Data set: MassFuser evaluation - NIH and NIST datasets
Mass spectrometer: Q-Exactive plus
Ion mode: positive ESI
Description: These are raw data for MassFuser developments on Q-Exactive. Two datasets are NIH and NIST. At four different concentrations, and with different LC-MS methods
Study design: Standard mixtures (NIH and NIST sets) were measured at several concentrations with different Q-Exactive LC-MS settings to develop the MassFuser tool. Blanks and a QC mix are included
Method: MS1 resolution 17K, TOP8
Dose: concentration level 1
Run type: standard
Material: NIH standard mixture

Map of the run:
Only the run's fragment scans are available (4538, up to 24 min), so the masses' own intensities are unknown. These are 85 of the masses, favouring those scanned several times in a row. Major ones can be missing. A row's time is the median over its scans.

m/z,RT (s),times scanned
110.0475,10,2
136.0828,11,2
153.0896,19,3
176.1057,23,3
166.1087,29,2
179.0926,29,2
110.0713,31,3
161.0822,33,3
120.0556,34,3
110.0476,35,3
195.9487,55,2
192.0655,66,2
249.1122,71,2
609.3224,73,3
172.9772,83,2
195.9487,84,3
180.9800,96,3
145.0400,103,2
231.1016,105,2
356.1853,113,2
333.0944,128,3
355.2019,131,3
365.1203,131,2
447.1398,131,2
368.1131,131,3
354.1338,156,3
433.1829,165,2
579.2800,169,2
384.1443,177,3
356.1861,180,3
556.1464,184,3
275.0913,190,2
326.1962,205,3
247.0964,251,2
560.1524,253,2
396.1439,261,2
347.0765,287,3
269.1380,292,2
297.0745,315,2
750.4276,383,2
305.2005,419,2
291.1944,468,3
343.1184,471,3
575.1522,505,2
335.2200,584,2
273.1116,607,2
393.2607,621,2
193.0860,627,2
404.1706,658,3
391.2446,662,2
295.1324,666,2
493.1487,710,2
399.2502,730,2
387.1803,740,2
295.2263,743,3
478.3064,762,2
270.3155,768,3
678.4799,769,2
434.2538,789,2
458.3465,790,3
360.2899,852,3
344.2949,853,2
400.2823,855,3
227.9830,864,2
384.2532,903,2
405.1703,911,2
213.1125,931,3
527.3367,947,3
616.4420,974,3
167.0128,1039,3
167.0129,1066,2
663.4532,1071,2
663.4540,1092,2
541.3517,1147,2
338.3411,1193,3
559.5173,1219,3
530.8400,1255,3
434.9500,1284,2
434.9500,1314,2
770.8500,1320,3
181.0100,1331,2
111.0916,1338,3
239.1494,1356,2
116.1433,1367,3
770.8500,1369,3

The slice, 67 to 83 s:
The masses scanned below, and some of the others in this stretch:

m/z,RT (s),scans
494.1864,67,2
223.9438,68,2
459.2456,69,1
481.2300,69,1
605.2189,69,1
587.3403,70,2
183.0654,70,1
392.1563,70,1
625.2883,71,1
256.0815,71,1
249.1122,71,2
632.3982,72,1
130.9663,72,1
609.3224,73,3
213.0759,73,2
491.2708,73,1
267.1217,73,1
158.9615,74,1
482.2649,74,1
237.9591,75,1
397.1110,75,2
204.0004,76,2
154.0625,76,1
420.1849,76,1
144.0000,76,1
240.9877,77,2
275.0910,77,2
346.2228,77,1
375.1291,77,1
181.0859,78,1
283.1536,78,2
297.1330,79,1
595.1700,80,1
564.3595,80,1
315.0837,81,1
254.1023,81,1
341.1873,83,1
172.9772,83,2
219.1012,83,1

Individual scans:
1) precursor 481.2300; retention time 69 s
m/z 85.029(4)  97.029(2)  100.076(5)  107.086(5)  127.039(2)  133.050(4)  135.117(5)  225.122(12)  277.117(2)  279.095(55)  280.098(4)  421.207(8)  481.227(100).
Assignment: Small ions: 135.117 C10H15+, 107.086 C8H11+, 100.076 C5H10NO+, 85.029 C4H5O2+.

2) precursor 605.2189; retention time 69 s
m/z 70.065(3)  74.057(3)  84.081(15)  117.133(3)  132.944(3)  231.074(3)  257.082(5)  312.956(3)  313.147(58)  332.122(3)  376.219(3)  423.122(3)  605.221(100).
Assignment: Candidate ion formulas, none certain: C25H37N2O15+, score 0.16. Small ions: 84.081 C5H10N+, 70.065 C4H8N+. Commonly read as 84.081 (lysine or pipecolate immonium), though other structures fit.

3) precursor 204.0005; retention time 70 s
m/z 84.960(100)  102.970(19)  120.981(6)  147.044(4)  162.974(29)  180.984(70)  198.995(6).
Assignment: Likely inorganic or metal-containing ion. (p = 0.80)

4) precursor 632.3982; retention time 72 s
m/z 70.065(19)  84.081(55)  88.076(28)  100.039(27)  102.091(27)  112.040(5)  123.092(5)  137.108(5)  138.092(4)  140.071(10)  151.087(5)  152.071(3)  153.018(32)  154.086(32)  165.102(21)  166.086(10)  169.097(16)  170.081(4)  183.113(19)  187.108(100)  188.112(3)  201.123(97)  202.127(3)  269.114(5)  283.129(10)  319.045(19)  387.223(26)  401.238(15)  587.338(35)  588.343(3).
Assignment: C28H54N7O9+; most likely C28H53N7O9 as [M+H]+. No structure assigned. (p = 0.72).
Annotated peaks:
- 587.338 C26H47N6O9+ (C2H7N lost)
- 387.223 C17H31N4O6+
- 201.123 C9H17N2O3+
- 187.108 C8H15N2O3+
- 183.113 C9H15N2O2+
- 170.081 C8H12NO3+
- 169.097 C8H13N2O2+
- 166.086 C9H12NO2+
- 165.102 C9H13N2O+
- 154.086 C8H12NO2+
- 153.018 C7H5O4+
- 151.087 C8H11N2O+
- 140.071 C7H10NO2+
- 138.092 C8H12NO+
- 137.108 C8H13N2+
- 123.092 C7H11N2+
- 112.040 C5H6NO2+
- 102.091 C5H12NO+
- 100.039 C4H6NO2+
- 88.076 C4H10NO+
- 84.081 C5H10N+
- 70.065 C4H8N+

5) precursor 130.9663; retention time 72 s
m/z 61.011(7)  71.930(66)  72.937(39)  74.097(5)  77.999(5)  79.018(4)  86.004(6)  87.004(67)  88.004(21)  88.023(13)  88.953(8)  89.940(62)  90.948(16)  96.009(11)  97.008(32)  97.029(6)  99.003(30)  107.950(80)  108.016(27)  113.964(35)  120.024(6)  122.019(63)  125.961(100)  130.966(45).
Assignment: Likely iron adduct ion: FeC2H5NO2+. (p = 0.97)

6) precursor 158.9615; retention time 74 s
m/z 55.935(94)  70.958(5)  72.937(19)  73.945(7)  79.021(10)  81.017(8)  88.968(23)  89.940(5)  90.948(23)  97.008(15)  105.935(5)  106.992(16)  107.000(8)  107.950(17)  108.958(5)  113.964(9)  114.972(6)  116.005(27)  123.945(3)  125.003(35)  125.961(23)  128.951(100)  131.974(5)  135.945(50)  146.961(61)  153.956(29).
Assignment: Likely salt cluster ion. (p = 0.80)

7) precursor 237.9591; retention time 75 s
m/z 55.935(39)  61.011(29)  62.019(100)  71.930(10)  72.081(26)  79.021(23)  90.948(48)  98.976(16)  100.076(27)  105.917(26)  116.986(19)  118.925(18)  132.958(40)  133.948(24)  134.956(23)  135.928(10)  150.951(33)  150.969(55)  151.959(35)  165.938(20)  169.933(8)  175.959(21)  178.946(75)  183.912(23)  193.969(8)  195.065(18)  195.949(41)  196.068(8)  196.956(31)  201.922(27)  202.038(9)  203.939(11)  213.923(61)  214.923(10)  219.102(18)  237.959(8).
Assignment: Likely inorganic or metal-containing ion. (p = 0.80)

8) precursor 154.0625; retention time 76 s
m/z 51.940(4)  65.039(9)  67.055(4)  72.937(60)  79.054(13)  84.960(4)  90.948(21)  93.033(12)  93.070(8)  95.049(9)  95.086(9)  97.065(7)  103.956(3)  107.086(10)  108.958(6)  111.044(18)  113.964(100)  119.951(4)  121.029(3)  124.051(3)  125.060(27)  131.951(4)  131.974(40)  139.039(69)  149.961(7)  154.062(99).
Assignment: Small ions: 139.039 C7H7O3+, 125.060 C7H9O2+, 111.044 C6H7O2+, 97.065 C6H9O+, 95.049 C6H7O+, 93.070 C7H9+, 93.033 C6H5O+, 79.054 C6H7+, 65.039 C5H5+.

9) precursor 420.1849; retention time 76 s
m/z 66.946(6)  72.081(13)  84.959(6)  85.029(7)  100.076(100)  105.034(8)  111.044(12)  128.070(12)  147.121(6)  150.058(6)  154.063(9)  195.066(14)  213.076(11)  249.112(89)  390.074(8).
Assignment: Candidate ion formulas, none certain: C22H30NO5S+, score 0.32. Small ions: 128.070 C6H10NO2+, 100.076 C5H10NO+, 85.029 C4H5O2+, 72.081 C4H10N+.

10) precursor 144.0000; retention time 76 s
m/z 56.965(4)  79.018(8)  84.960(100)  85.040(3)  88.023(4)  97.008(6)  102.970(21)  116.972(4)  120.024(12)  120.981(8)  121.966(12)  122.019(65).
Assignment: Likely inorganic or metal-containing ion. (p = 0.80)

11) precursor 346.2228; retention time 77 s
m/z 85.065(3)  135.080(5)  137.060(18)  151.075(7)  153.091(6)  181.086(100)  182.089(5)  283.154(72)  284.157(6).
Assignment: Tentative composition C17H32NO6+. This spectrum alone may not be enough to confirm it. (p = 0.71).
Annotated peaks:
- 283.154 C15H23O5+
- 181.086 C10H13O3+
- 153.091 C9H13O2+
- 151.075 C9H11O2+
- 137.060 C8H9O2+
- 135.080 C9H11O+

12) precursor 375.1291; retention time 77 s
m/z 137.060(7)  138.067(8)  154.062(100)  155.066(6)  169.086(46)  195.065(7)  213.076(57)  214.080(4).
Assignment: Putatively 1-O-(3,4,5-Trimethoxybenzoyl)-b-D-glucopyranoside (C16H22O10, [M+H]+): COc1cc(C(=O)OC2OC(CO)C(O)C(O)C2O)cc(OC)c1OC A positional isomer or stereoisomer could give the same spectrum.
Annotated peaks:
- 213.076 C10H13O5+
- 195.065 C10H11O4+
- 169.086 C9H13O3+
- 154.062 C8H10O3+•
- 137.060 C8H9O2+

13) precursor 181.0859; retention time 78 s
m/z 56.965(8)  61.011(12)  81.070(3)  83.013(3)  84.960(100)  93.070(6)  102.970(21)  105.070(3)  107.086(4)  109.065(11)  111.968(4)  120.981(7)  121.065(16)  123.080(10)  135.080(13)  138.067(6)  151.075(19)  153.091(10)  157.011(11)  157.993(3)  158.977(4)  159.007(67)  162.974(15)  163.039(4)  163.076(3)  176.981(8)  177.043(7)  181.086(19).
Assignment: Tentative composition C10H13O3+. Some main peaks are unassigned, so the spectrum may be mixed.

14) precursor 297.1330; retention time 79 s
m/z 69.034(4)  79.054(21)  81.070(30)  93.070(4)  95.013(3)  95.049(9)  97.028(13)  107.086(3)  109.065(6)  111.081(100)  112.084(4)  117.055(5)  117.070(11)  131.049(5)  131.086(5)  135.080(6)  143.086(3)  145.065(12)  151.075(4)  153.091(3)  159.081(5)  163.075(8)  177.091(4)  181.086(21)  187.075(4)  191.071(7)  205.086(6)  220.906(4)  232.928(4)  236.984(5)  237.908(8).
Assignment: Tentative composition C15H21O6+. (p = 0.69).
Annotated peaks:
- 205.086 C12H13O3+ (C3H8O3 lost)
- 191.071 C11H11O3+
- 187.075 C12H11O2+
- 181.086 C10H13O3+
- 177.091 C11H13O2+
- 163.075 C10H11O2+
- 159.081 C11H11O+
- 151.075 C9H11O2+
- 145.065 C10H9O+
- 135.080 C9H11O+
- 131.086 C10H11+
- 131.049 C9H7O+
- 117.070 C9H9+
- 117.055 C5H9O3+
- 111.081 C7H11O+
- 109.065 C7H9O+
- 97.028 C5H5O2+
- 95.049 C6H7O+
- 81.070 C6H9+
- 79.054 C6H7+

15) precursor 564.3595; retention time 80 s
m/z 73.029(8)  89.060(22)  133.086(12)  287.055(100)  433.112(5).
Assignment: The ion is C24H54NO13+.

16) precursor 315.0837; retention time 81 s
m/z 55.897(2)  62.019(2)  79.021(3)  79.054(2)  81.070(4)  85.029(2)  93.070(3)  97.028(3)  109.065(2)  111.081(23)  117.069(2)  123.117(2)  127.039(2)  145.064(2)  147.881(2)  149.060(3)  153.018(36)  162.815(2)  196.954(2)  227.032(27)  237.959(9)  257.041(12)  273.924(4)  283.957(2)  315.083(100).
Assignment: C15H16NaO6+; most likely C15H16O6 as [M+Na]+. No structure assigned. (p = 0.77).
Annotated peaks:
- 315.083 precursor
- 257.041 C12H10NaO5+ (C3H6O lost)
- 227.032 C11H8NaO4+ (C4H8O2 lost)
- 153.018 C7H5O4+
- 149.060 C9H9O2+
- 145.064 C10H9O+
- 127.039 C6H7O3+
- 117.069 C9H9+
- 111.081 C7H11O+
- 109.065 C7H9O+
- 97.028 C5H5O2+
- 93.070 C7H9+
- 85.029 C4H5O2+
- 81.070 C6H9+
- 79.054 C6H7+

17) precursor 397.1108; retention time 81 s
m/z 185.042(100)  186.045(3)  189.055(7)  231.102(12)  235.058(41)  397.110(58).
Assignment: Elutes with scan 12, and together they fit one molecule, C16H22O10, as [M+H]+ there and [M+Na]+ here. [M+Na]+ of C16H22O10; probably 1-O-(3,4,5-Trimethoxybenzoyl)-b-D-glucopyranoside, COc1cc(C(=O)OC2OC(CO)C(O)C(O)C2O)cc(OC)c1OC or a near isomer. (p = 0.79).
Ranked candidates for C16H22O10 [M+Na]+:
- 1-O-(3,4,5-Trimethoxybenzoyl)-b-D-glucopyranoside, COc1cc(C(=O)OC2OC(CO)C(O)C(O)C2O)cc(OC)c1OC, p=13%
- none of these, p=87%
Annotated peaks:
- 397.110 precursor
- 235.058 C10H12NaO5+
- 231.102 C14H15O3+
- 189.055 C11H9O3+
- 185.042 C6H10NaO5+

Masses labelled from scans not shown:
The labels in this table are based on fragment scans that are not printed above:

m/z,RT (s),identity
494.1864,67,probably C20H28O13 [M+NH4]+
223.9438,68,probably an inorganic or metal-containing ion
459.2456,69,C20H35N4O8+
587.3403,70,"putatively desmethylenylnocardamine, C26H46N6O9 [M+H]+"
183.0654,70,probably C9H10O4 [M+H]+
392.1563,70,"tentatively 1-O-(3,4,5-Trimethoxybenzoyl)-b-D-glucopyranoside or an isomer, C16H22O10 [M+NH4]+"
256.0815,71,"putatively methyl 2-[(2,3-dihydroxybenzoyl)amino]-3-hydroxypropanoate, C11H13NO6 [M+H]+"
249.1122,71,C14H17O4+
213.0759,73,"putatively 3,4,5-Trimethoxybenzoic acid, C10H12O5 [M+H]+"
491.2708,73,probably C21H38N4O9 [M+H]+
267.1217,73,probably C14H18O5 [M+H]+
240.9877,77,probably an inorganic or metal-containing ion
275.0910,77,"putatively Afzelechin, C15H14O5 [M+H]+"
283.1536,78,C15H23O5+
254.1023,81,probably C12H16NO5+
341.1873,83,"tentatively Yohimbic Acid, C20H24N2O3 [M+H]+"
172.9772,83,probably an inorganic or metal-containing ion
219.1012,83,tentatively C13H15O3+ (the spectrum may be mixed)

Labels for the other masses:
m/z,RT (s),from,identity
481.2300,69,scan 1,unassigned
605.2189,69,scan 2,unassigned
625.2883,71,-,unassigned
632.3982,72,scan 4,probably C28H53N7O9 [M+H]+
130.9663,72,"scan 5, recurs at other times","probably an iron adduct ion (perhaps background, or a peak's tail)"
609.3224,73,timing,probably [M+Na]+ of the molecule that gives 587.3403 (putatively desmethylenylnocardamine)
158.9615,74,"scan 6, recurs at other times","probably a salt cluster ion (perhaps background, or a peak's tail)"
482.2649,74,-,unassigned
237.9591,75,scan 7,probably an inorganic or metal-containing ion
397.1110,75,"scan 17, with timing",probably [M+Na]+ of the molecule that gives 375.1291 (C16H22O10)
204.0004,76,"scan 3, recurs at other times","probably an inorganic or metal-containing ion (perhaps background, or a peak's tail)"
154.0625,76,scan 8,unassigned
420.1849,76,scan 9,unassigned
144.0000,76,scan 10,probably an inorganic or metal-containing ion
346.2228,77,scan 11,tentatively C17H32NO6+
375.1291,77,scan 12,"putatively 1-O-(3,4,5-Trimethoxybenzoyl)-b-D-glucopyranoside or an isomer, C16H22O10 [M+H]+"
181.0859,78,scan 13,tentatively C10H13O3+ (the spectrum may be mixed)
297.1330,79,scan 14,tentatively C15H21O6+
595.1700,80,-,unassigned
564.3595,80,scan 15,probably C24H54NO13+
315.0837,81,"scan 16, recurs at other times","probably C15H16O6 [M+Na]+ (perhaps background, or a peak's tail)"

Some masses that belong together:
- At 70 s, 2 masses probably come from one molecule, putatively desmethylenylnocardamine (C26H46N6O9): 587.3403 [M+H]+ and 609.3224 [M+Na]+.
- At 77 s, 2 masses probably come from one molecule, putatively 1-O-(3,4,5-Trimethoxybenzoyl)-b-D-glucopyranoside or an isomer (C16H22O10): 375.1291 [M+H]+ and 397.1110 [M+Na]+.